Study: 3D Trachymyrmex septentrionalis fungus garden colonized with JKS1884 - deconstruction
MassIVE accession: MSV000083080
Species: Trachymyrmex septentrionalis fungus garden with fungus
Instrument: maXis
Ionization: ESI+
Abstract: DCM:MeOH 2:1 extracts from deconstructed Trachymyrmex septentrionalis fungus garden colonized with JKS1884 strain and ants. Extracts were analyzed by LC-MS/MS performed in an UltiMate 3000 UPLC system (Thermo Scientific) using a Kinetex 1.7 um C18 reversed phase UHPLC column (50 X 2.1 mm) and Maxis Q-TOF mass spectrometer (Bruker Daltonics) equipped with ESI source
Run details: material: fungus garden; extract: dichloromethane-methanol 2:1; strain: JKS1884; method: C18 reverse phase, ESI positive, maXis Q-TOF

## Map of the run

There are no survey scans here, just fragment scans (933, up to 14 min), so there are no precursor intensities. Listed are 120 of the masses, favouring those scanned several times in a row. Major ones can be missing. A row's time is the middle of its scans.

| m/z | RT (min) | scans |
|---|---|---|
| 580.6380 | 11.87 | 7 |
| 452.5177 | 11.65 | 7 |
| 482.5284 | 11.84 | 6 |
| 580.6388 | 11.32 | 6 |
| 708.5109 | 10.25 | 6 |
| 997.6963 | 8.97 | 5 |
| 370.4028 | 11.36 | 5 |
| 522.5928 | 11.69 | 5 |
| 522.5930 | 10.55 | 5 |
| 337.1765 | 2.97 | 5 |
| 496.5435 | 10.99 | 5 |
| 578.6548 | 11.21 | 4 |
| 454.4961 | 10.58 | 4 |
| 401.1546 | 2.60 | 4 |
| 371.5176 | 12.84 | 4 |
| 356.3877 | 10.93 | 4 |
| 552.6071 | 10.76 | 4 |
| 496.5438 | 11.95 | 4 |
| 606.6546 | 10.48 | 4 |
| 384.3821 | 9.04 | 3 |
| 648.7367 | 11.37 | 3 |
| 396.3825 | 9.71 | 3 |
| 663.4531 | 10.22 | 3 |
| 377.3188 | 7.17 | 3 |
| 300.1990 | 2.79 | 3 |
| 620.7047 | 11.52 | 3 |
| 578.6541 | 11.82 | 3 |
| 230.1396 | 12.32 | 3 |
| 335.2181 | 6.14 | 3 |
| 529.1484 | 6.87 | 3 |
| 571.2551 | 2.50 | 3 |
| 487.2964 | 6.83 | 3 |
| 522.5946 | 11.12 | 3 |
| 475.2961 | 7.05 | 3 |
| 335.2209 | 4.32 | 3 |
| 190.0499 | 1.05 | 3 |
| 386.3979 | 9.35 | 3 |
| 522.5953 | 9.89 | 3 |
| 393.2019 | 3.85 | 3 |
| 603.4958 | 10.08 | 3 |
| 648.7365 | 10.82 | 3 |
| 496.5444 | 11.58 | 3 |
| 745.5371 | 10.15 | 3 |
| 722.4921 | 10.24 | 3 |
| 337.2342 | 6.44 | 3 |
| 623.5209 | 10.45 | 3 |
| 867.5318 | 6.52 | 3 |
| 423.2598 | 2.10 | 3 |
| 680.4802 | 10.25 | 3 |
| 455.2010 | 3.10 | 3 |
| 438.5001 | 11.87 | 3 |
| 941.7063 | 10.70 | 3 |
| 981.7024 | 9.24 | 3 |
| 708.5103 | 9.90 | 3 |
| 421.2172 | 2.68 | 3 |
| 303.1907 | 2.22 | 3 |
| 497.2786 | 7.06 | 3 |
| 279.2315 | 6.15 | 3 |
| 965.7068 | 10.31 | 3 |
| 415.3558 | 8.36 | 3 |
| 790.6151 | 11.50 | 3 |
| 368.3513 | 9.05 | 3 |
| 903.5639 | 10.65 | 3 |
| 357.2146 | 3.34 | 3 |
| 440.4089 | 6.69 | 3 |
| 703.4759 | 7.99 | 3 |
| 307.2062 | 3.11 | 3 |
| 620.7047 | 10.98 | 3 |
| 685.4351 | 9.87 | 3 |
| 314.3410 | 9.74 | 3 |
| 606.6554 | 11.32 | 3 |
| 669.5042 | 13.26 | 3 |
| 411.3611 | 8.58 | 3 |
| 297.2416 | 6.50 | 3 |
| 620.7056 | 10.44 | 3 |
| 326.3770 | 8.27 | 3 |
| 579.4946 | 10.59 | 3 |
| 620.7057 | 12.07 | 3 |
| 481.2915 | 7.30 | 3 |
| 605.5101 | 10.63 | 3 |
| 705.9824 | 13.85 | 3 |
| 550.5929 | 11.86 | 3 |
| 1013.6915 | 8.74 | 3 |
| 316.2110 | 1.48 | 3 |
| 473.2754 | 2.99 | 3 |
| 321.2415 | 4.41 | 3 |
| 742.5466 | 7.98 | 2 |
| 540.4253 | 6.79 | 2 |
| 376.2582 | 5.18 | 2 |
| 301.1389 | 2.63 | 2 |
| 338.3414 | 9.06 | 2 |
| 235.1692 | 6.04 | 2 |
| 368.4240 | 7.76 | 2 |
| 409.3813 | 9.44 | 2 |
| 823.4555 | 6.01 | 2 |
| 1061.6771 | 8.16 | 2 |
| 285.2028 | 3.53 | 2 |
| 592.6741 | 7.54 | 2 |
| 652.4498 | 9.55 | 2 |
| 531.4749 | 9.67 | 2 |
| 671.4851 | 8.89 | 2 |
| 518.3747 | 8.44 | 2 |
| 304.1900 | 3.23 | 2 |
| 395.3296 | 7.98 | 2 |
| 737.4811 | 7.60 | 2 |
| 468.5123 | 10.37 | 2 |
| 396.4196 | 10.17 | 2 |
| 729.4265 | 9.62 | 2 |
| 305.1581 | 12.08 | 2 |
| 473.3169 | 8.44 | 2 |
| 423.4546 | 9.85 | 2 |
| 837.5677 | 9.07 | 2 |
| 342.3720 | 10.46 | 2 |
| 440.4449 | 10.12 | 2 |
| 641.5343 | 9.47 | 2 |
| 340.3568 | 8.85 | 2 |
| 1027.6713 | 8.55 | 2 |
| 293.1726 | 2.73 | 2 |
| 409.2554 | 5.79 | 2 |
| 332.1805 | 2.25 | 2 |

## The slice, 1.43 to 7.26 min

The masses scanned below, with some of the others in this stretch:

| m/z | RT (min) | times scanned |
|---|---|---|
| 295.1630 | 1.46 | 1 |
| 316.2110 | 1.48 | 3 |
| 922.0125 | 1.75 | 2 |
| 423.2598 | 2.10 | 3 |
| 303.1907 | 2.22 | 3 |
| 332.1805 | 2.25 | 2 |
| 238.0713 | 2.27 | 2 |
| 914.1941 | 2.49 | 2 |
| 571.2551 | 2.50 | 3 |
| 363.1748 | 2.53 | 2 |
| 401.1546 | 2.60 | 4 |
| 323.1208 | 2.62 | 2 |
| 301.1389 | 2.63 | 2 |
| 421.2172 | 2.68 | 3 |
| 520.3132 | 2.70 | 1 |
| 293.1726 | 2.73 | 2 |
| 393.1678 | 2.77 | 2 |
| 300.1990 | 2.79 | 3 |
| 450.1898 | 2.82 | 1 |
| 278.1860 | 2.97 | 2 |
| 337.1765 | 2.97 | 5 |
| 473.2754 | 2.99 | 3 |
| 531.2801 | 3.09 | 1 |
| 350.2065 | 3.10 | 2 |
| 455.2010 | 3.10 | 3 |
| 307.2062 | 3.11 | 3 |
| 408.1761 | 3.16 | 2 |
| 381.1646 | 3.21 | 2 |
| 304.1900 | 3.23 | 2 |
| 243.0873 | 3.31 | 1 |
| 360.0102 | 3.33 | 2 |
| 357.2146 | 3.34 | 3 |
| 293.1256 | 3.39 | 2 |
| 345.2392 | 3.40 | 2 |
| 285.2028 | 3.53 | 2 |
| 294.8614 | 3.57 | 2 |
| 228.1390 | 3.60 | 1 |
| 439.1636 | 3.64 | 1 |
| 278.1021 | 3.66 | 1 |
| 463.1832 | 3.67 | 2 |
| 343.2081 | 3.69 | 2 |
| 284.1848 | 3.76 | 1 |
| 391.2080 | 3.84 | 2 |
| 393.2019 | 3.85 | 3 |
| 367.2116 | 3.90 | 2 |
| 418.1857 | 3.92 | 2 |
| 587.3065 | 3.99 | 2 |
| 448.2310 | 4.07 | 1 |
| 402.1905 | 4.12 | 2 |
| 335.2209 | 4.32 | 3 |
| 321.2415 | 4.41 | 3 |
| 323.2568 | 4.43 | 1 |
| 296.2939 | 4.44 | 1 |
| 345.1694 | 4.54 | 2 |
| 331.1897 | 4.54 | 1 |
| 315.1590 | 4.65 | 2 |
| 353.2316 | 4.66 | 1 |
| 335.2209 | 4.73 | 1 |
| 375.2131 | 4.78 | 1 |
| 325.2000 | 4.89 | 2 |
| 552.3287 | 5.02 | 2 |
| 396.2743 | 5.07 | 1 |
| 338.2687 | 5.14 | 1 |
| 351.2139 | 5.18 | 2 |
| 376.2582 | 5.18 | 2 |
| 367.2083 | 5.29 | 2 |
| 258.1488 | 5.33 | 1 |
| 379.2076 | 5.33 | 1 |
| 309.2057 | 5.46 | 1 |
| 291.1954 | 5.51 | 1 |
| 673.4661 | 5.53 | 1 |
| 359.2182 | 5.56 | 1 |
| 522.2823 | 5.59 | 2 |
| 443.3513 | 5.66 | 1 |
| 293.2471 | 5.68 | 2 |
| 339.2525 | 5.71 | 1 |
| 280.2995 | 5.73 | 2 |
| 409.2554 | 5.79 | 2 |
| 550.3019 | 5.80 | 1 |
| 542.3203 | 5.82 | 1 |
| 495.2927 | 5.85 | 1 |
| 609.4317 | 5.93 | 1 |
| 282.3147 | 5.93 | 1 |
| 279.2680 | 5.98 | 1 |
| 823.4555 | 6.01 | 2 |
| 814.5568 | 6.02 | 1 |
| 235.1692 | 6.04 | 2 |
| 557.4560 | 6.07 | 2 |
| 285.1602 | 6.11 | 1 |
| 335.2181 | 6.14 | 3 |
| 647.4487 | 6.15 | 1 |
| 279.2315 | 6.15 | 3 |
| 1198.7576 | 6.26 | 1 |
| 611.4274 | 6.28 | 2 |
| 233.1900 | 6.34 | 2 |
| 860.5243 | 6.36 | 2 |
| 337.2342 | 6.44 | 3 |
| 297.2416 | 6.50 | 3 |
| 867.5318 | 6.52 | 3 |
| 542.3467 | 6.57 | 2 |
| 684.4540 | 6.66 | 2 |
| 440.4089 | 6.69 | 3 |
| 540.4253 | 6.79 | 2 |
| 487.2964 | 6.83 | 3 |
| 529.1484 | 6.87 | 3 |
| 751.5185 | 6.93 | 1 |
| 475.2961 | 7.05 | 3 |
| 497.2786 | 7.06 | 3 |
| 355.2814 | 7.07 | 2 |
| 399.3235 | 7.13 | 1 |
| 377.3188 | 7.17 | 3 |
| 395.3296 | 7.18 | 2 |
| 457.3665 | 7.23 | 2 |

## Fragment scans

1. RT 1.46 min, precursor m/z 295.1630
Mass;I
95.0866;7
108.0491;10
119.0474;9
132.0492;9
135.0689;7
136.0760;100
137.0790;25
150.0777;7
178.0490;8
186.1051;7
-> Ion C15H23N2O4+, likely [M+H]+ of C15H22N2O4; structure open. A better scan would help confirm this. Confidence 0.77.
Fragment ions:
- 136.0760 = C8H10NO+
- 95.0866 = C7H11+

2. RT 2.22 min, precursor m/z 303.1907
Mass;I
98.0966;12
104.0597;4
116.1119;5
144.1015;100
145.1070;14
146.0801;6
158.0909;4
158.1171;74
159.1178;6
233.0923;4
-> Ion C14H27N2O5+, likely [M+H]+ of C14H26N2O5; structure open. Confidence 0.93. Likely class: Carboxylic acids and derivatives.
Fragment ions:
- 158.1171 = C8H16NO2+
- 144.1015 = C7H14NO2+
- 98.0966 = C6H12N+

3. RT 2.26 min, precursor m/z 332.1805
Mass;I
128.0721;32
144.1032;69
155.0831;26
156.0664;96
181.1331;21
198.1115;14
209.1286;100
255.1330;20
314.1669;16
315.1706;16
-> Ion C14H26N3O6+, likely [M+H]+ of C14H25N3O6; structure open. Confidence 0.91.
Fragment ions:
- 255.1330 = C12H19N2O4+ (C2H7NO2 lost)
- 209.1286 = C11H17N2O2+
- 181.1331 = C10H17N2O+
- 156.0664 = C7H10NO3+

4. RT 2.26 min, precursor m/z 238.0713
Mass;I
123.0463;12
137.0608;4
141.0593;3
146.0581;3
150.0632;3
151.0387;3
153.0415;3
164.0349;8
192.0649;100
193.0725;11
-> Ion C11H12NO5+, likely [M+H]+ of C11H11NO5; structure open. Confidence 0.95.
Fragment ions:
- 192.0649 = C10H10NO3+ (CH2O2 lost)
- 164.0349 = C8H6NO3+ (C3H6O2 lost)
Candidates for C11H11NO5 [M+H]+, with the chance of each:
- 0.19 CC(C(=O)O)N1Cc2c(O)cc(O)cc2C1=O (in silico)
- 0.81 something else

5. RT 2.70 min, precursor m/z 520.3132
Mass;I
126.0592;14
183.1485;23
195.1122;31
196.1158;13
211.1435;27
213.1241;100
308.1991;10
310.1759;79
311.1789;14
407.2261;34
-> Ion C26H42N5O6+, likely [M+H]+ of C26H41N5O6; structure open. Confidence 0.94. Likely class: Polypeptides.
Fragment ions:
- 310.1759 = C15H24N3O4+
- 213.1241 = C10H17N2O3+
- 211.1435 = C11H19N2O2+
- 195.1122 = C10H15N2O2+
Candidates for C26H41N5O6 [M+H]+, with the chance of each:
- 0.12 CCC(C)C(N)C(=O)N1CCCC1C(=O)N1CCCC1C(=O)N1CCCC1C(=O)N1CCCC1C(=O)O (in silico)
- 0.08 CC(C)CC(N)C(=O)N1CCCC1C(=O)N1CCCC1C(=O)N1CCCC1C(=O)N1CCCC1C(=O)O (in silico)
- 0.80 something else

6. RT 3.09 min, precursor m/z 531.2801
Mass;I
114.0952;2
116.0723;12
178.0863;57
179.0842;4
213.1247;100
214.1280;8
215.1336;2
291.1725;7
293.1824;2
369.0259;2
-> Ion C27H39N4O7+, likely [M+H]+ of C27H38N4O7; structure open. Confidence 0.91.
Fragment ions:
- 291.1725 = C16H23N2O3+
- 213.1247 = C10H17N2O3+
- 178.0863 = C10H12NO2+

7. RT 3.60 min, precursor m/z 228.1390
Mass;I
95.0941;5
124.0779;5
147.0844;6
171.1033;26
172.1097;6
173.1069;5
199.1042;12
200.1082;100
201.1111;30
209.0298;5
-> Mass differences fit C2H4 to 200.1082. Formula candidates: C15H18NO+ 0.22.

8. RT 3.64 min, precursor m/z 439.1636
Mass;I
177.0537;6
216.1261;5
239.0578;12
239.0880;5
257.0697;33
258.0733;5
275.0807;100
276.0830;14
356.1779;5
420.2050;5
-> Formula candidates: C19H27N4O6S+ 0.16.

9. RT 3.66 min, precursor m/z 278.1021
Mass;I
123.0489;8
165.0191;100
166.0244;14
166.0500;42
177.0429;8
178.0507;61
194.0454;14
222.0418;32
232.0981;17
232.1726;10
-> Ion formula C14H16NO5+; adduct and structure open. Confidence 0.99.
Fragment ions:
- 232.0981 = C13H14NO3+ (CH2O2 lost)
- 194.0454 = C9H8NO4+ (C5H8O lost)
- 178.0507 = C9H8NO3+
- 166.0500 = C8H8NO3+
- 165.0191 = C8H5O4+

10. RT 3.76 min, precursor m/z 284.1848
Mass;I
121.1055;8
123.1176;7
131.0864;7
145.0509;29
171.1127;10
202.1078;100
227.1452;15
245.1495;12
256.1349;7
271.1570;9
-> Best ion formula, uncertain: C15H26NO4+. Confidence 0.86.
Fragment ions:
- 202.1078 = C9H16NO4+ (C6H10 lost)
- 131.0864 = C10H11+
- 123.1176 = C9H15+

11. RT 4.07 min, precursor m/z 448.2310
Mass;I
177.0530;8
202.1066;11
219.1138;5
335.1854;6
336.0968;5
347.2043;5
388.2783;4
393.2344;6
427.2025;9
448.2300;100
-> Best ion formula, uncertain: C22H35NNaO7+. Another ion of the same compound would help confirm this.

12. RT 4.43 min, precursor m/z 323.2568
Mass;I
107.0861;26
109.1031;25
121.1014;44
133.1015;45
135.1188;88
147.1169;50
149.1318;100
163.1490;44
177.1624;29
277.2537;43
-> Ion formula C20H35O3+; adduct and structure open. Confidence 1.00.
Fragment ions:
- 277.2537 = C19H33O+ (CH2O2 lost)
- 163.1490 = C12H19+
- 149.1318 = C11H17+
- 147.1169 = C11H15+
- 133.1015 = C10H13+
- 121.1014 = C9H13+
- 107.0861 = C8H11+

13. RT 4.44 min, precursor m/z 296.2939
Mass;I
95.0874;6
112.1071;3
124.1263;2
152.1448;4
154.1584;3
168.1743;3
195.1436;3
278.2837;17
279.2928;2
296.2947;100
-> Ion formula C19H38NO+; adduct and structure open.

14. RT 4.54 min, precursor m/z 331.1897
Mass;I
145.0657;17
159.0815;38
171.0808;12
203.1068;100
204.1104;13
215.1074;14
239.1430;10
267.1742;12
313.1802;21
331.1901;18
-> Ion formula C20H27O4+; adduct and structure open. Confidence 1.00.
Fragment ions:
- 331.1901 = C20H27O4+ precursor
- 313.1802 = C20H25O3+ (H2O lost)
- 267.1742 = C19H23O+ (CH2O2 + H2O lost)
- 239.1430 = C17H19O+ (C3H8O3 lost)
- 215.1074 = C14H15O2+
- 203.1068 = C13H15O2+
- 171.0808 = C12H11O+
- 159.0815 = C11H11O+
- 145.0657 = C10H9O+

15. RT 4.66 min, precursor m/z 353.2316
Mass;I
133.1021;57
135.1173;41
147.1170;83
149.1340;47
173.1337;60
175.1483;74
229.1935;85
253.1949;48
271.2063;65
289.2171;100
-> Ion C20H33O5+, likely [M+H]+ of C20H32O5; structure open. Confidence 0.97.
Fragment ions:
- 289.2171 = C19H29O2+ (CH2O2 + H2O lost)
- 271.2063 = C19H27O+
- 253.1949 = C19H25+
- 175.1483 = C13H19+
- 173.1337 = C13H17+
- 147.1170 = C11H15+
- 135.1173 = C10H15+
- 133.1021 = C10H13+

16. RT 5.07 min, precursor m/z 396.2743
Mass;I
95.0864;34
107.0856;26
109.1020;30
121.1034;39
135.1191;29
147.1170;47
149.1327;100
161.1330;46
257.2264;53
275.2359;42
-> Ion formula C22H38NO5+; adduct and structure open. Confidence 0.97.
Fragment ions:
- 275.2359 = C19H31O+
- 257.2264 = C19H29+
- 161.1330 = C12H17+
- 149.1327 = C11H17+
- 147.1170 = C11H15+
- 109.1020 = C8H13+
- 107.0856 = C8H11+
- 95.0864 = C7H11+

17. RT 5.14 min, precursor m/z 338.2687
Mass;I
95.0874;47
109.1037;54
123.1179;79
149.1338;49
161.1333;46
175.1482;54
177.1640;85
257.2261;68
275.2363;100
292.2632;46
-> Ion formula C20H36NO3+; adduct and structure open. Confidence 0.99.
Fragment ions:
- 292.2632 = C19H34NO+ (CH2O2 lost)
- 275.2363 = C19H31O+ (CH5NO2 lost)
- 257.2261 = C19H29+
- 177.1640 = C13H21+
- 175.1482 = C13H19+
- 161.1333 = C12H17+
- 123.1179 = C9H15+

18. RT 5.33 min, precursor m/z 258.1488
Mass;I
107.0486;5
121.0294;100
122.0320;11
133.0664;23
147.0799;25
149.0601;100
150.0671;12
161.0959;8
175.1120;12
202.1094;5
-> Best ion formula, uncertain: C16H20NO2+. Confidence 0.83.
Fragment ions:
- 175.1120 = C12H15O+ (C4H5NO lost)
- 161.0959 = C11H13O+ (C5H7NO lost)
- 150.0671 = C9H10O2+•
- 149.0601 = C9H9O2+
- 147.0799 = C10H11O+
- 121.0294 = C7H5O2+
- 107.0486 = C7H7O+

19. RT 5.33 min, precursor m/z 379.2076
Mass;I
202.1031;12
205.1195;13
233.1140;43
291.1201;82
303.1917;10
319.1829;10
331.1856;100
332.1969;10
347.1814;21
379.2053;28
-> Mass differences fit CH4O to 347.1814. Formula candidates: C16H31N2O8+ 0.15.

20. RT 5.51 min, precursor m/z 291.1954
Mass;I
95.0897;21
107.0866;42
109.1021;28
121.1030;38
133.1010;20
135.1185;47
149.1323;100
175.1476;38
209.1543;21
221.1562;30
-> Ion formula C18H27O3+; adduct and structure open. A better scan would help confirm this.

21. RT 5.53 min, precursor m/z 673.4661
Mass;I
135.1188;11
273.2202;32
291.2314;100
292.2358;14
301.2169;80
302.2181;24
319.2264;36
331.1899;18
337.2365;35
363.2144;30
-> Ion formula C40H65O8+; adduct and structure open. Confidence 0.99.
Fragment ions:
- 337.2365 = C20H33O4+
- 331.1899 = C20H27O4+
- 319.2264 = C20H31O3+
- 301.2169 = C20H29O2+
- 291.2314 = C19H31O2+
- 273.2202 = C19H29O+

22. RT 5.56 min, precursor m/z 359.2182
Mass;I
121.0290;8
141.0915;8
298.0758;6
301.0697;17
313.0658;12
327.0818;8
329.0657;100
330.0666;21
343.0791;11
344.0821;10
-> Best ion formula, uncertain: C20H32NaO4+. Much of the strong signal is not assigned to this ion.

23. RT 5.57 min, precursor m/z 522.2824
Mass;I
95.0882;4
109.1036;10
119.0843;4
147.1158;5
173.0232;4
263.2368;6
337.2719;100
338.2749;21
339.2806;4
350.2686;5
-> Best ion formula, uncertain: C24H45NO9P+. A better scan would help confirm this.

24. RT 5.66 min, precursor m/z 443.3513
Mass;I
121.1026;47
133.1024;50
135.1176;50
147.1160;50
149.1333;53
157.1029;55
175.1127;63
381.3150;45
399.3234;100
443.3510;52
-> Best ion formula, uncertain: C29H47O3+. A better scan would help confirm this.

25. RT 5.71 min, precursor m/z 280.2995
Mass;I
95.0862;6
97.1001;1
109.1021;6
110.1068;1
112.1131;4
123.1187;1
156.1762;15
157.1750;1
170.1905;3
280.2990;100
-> Ion formula C19H38N+; adduct and structure open. Confidence 0.98.
Fragment ions:
- 280.2990 = C19H38N+ precursor
- 170.1905 = C11H24N+
- 112.1131 = C7H14N+
- 109.1021 = C8H13+
- 95.0862 = C7H11+

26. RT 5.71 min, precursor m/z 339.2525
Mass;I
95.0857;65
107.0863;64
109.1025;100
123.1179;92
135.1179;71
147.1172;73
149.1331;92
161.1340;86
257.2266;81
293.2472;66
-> Ion C20H35O4+, likely [M+H]+ of C20H34O4; structure open. Confidence 0.95.
Fragment ions:
- 293.2472 = C19H33O2+ (CH2O2 lost)
- 257.2266 = C19H29+
- 149.1331 = C11H17+
- 147.1172 = C11H15+
- 135.1179 = C10H15+
- 123.1179 = C9H15+
- 107.0863 = C8H11+
- 95.0857 = C7H11+

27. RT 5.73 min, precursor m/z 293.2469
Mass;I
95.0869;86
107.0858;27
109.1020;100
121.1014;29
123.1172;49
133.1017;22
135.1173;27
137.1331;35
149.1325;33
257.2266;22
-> Ion formula C19H33O2+; adduct and structure open. Confidence 1.00.
Fragment ions:
- 257.2266 = C19H29+ (2 H2O lost)
- 149.1325 = C11H17+
- 137.1331 = C10H17+
- 135.1173 = C10H15+
- 133.1017 = C10H13+
- 123.1172 = C9H15+
- 121.1014 = C9H13+
- 109.1020 = C8H13+
- 107.0858 = C8H11+

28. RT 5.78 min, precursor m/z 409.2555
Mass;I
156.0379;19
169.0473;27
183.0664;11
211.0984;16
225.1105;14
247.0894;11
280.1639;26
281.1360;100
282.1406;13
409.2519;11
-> Best ion formula, uncertain: C21H38NaO6+. Confidence 0.58.
Fragment ions:
- 281.1360 = C13H22NaO5+
- 225.1105 = C10H18NaO4+
- 183.0664 = C9H11O4+
- 169.0473 = C6H10NaO4+

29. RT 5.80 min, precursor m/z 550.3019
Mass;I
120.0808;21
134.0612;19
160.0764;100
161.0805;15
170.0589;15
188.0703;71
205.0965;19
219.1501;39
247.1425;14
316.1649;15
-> Ion C30H40N5O5+, likely [M+H]+ of C30H39N5O5; structure open. Confidence 0.81.
Fragment ions:
- 316.1649 = C17H22N3O3+
- 219.1501 = C13H19N2O+
- 188.0703 = C11H10NO2+
- 170.0589 = C9H6N4+•
- 160.0764 = C10H10NO+
- 134.0612 = C8H8NO+
- 120.0808 = C8H10N+

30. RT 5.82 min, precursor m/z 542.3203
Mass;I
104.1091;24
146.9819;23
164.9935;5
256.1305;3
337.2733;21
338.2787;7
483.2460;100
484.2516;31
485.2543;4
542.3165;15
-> Best ion formula, uncertain: C26H50NNaO7P+. A better scan would help confirm this.

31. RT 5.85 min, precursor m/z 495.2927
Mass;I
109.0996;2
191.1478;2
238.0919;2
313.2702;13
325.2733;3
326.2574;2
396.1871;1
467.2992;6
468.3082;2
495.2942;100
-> Best ion formula, uncertain: C26H40N4NaO4+. Another ion of the same compound would help confirm this.

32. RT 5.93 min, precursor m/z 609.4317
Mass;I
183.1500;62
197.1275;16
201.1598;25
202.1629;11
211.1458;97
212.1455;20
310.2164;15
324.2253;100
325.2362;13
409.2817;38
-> Ion C31H57N6O6+, likely [M+H]+ of C31H56N6O6; structure open. Confidence 0.80.
Fragment ions:
- 409.2817 = C21H37N4O4+
- 324.2253 = C12H30N5O5+
- 310.2164 = C21H28NO+
- 201.1598 = C10H21N2O2+
- 197.1275 = C8H15N5O+•
- 183.1500 = C10H19N2O+
Candidates for C31H56N6O6 [M+H]+, with the chance of each:
- 0.12 CCC(C)C(NC(=O)C1CCCN1)C(=O)NC(CC(C)C)C(=O)NC(C)(C)C(=O)N1CCCC1C(=O)NC(CO)C(C)C
- 0.88 something else

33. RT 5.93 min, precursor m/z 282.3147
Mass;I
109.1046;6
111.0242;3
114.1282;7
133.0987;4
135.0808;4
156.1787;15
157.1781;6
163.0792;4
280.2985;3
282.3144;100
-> Ion formula C19H40N+; adduct and structure open. A better scan would help confirm this.

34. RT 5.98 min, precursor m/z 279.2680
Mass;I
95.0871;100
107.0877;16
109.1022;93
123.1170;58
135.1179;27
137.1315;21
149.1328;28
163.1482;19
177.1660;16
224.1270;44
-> Ion C19H35O+, likely [M+H]+ of C19H34O; structure open. Confidence 0.89.
Fragment ions:
- 163.1482 = C12H19+
- 149.1328 = C11H17+
- 135.1179 = C10H15+
- 123.1170 = C9H15+
- 109.1022 = C8H13+
Candidates for C19H34O [M+H]+, with the chance of each:
- 0.07 C=C1CCC2C(C)(C)CCCC2(C)C1CCC(C)CO
- 0.03 2,6,10,14-tetramethylpentadeca-5,9,13-trien-1-ol, CC(C)=CCCC(C)=CCCC(C)=CCCC(C)CO
- 0.90 something else

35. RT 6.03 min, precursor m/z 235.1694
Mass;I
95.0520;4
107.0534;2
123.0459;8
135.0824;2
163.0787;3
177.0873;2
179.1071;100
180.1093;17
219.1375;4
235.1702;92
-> Ion C15H23O2+, likely [M+H]+ of C15H22O2; structure open. A better scan would help confirm this. Confidence 0.87.
Fragment ions:
- 235.1702 = C15H23O2+ precursor
- 219.1375 = C14H19O2+ (CH4 lost)
- 179.1071 = C11H15O2+ (C4H8 lost)
Candidates for C15H22O2 [M+H]+, with the chance of each:
- 0.15 CCc1ccc(C(=O)OC(CC)C(C)C)cc1
- 0.85 something else

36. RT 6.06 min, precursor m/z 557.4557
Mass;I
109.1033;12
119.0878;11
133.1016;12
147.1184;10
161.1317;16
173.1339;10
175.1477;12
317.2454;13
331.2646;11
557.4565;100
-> Best ion formula, uncertain: C36H61O4+. Confidence 0.74.
Fragment ions:
- 557.4565 = C36H61O4+ precursor
- 331.2646 = C22H35O2+
- 175.1477 = C13H19+
- 133.1016 = C10H13+

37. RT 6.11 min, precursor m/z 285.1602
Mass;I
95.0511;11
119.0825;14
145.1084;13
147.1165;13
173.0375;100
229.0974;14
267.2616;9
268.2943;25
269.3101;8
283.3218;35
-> Ion formula C15H26O3P+; adduct and structure open. A better scan would help confirm this.

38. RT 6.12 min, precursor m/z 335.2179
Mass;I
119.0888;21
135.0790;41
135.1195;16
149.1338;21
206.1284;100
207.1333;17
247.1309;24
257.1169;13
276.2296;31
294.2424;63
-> Best ion formula, uncertain: C18H32NaO4+. A better scan would help confirm this.

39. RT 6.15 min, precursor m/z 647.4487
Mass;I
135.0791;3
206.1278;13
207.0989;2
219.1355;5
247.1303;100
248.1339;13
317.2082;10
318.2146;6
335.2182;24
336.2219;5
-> Ion formula C36H64NaO8+; adduct and structure open. Confidence 0.93.
Fragment ions:
- 335.2182 = C18H32NaO4+
- 317.2082 = C18H30NaO3+
- 247.1303 = C13H20NaO3+
- 219.1355 = C12H20NaO2+

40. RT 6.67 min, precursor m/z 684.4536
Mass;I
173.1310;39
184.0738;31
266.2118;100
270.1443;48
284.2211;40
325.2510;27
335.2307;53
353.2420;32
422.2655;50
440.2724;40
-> Unassigned.

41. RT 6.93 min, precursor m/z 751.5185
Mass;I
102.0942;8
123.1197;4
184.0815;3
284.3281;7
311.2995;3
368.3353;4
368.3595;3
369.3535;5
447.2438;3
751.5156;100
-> Not annotated.

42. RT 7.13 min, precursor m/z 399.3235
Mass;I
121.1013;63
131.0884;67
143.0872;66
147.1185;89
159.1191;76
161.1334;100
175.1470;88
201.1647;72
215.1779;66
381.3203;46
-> Best ion formula, uncertain: C27H43O2+.

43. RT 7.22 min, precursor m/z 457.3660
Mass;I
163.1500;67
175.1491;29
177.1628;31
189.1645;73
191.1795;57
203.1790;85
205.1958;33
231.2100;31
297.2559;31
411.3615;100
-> Ion C30H49O3+, likely [M+H]+ of C30H48O3; structure open. Confidence 0.94.
Fragment ions:
- 411.3615 = C29H47O+ (CH2O2 lost)
- 231.2100 = C17H27+
- 205.1958 = C15H25+
- 203.1790 = C15H23+
- 191.1795 = C14H23+
- 189.1645 = C14H21+
- 175.1491 = C13H19+

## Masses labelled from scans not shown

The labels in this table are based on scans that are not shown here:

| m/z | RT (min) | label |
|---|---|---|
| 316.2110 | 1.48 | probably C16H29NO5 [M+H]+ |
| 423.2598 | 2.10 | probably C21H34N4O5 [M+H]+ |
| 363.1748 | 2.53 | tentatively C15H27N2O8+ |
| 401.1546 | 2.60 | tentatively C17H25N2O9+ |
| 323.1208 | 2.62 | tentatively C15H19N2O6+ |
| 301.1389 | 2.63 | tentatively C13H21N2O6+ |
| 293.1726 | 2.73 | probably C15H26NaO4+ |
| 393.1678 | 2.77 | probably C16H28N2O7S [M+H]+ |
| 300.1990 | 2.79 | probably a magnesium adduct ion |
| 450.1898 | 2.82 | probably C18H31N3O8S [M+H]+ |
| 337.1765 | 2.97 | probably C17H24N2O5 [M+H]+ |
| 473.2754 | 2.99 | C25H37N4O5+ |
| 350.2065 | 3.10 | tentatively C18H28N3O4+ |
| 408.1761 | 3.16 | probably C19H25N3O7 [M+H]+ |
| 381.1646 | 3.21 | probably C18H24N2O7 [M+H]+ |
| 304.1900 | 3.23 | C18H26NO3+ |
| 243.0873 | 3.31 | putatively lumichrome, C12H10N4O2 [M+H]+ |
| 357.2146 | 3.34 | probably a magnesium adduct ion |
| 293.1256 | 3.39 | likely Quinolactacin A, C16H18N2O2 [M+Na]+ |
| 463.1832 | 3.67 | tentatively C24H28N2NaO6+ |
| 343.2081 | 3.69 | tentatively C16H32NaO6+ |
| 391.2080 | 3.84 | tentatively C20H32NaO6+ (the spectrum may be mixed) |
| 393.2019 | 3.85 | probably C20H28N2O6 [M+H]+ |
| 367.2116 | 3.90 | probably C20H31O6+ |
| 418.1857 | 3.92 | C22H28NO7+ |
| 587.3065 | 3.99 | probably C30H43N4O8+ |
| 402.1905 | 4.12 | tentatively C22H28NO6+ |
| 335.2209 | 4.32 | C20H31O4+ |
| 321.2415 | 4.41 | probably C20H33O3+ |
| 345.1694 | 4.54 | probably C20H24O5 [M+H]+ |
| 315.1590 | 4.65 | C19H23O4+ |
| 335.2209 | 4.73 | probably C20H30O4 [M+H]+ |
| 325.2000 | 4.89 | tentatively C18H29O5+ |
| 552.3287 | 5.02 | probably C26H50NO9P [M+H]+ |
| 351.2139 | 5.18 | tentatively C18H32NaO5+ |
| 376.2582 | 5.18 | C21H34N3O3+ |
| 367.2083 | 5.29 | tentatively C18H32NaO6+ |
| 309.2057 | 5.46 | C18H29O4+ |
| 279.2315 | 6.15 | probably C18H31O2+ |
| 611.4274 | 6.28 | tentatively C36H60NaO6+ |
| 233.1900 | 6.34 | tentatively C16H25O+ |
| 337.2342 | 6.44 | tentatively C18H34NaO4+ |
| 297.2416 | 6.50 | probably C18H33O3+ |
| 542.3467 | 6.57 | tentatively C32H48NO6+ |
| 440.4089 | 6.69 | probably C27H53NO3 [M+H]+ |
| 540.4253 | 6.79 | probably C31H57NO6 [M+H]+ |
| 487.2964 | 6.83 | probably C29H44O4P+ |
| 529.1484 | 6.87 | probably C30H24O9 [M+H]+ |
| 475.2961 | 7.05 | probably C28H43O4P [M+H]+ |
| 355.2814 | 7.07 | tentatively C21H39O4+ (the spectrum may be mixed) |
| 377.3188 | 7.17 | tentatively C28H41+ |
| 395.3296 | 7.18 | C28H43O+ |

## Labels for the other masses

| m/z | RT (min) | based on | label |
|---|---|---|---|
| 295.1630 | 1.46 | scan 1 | probably C15H22N2O4 [M+H]+ |
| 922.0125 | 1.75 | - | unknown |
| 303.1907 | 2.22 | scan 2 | probably C14H26N2O5 [M+H]+ |
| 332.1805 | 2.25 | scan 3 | probably C14H25N3O6 [M+H]+ |
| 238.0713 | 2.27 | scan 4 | probably C11H11NO5 [M+H]+ |
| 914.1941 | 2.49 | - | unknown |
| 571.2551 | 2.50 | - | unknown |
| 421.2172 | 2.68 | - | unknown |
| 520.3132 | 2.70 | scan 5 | probably C26H41N5O6 [M+H]+ |
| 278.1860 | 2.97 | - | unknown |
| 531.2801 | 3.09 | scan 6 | probably C27H38N4O7 [M+H]+ |
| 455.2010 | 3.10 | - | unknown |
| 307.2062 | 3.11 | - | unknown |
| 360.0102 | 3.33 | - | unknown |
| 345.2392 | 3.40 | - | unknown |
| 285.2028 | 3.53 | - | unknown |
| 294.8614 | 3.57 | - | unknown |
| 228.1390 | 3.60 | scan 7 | unknown |
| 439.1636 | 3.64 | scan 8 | unknown |
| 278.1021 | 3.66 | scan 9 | C14H16NO5+ |
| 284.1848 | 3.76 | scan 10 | tentatively C15H26NO4+ |
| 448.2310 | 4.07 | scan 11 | tentatively C22H35NNaO7+ |
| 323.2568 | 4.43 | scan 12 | C20H35O3+ |
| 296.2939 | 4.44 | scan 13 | probably C19H38NO+ |
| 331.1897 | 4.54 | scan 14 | C20H27O4+ |
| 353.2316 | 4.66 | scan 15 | probably C20H32O5 [M+H]+ |
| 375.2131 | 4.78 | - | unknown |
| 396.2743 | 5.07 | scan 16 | C22H38NO5+ |
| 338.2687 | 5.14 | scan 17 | C20H36NO3+ |
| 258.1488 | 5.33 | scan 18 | tentatively C16H20NO2+ |
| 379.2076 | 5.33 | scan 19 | unknown |
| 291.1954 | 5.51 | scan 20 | probably C18H27O3+ |
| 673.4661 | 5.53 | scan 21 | C40H65O8+ |
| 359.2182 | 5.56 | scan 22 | tentatively C20H32NaO4+ (the spectrum may be mixed) |
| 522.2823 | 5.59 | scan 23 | tentatively C24H45NO9P+ |
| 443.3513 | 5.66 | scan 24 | tentatively C29H47O3+ |
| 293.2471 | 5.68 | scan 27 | C19H33O2+ |
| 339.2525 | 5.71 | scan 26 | probably C20H34O4 [M+H]+ |
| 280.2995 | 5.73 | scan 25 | C19H38N+ |
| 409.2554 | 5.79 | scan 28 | tentatively C21H38NaO6+ |
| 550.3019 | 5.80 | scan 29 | probably C30H39N5O5 [M+H]+ |
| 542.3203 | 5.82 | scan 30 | tentatively C26H50NNaO7P+ |
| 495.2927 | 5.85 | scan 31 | tentatively C26H40N4NaO4+ |
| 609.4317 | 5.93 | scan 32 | probably C31H56N6O6 [M+H]+ |
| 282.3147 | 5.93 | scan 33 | probably C19H40N+ |
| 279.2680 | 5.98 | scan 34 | probably C19H34O [M+H]+ |
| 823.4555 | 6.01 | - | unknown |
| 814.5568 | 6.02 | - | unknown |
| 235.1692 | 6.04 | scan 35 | probably C15H22O2 [M+H]+ |
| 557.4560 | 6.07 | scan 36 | tentatively C36H61O4+ |
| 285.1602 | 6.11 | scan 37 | probably C15H26O3P+ |
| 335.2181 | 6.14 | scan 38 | tentatively C18H32NaO4+ |
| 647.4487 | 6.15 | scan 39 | C36H64NaO8+ |
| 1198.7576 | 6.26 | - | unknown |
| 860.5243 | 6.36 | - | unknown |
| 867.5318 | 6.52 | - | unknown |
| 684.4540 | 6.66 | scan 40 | unknown |
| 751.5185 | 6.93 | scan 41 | unknown |
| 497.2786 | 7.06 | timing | probably [M+Na]+ of the molecule that gives 475.2961 (C28H43O4P) |
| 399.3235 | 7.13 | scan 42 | tentatively C27H43O2+ |
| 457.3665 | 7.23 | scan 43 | probably C30H48O3 [M+H]+ |

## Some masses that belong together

- At 7.05 min, 2 masses probably come from one molecule, C28H43O4P: 475.2961 [M+H]+ and 497.2786 [M+Na]+.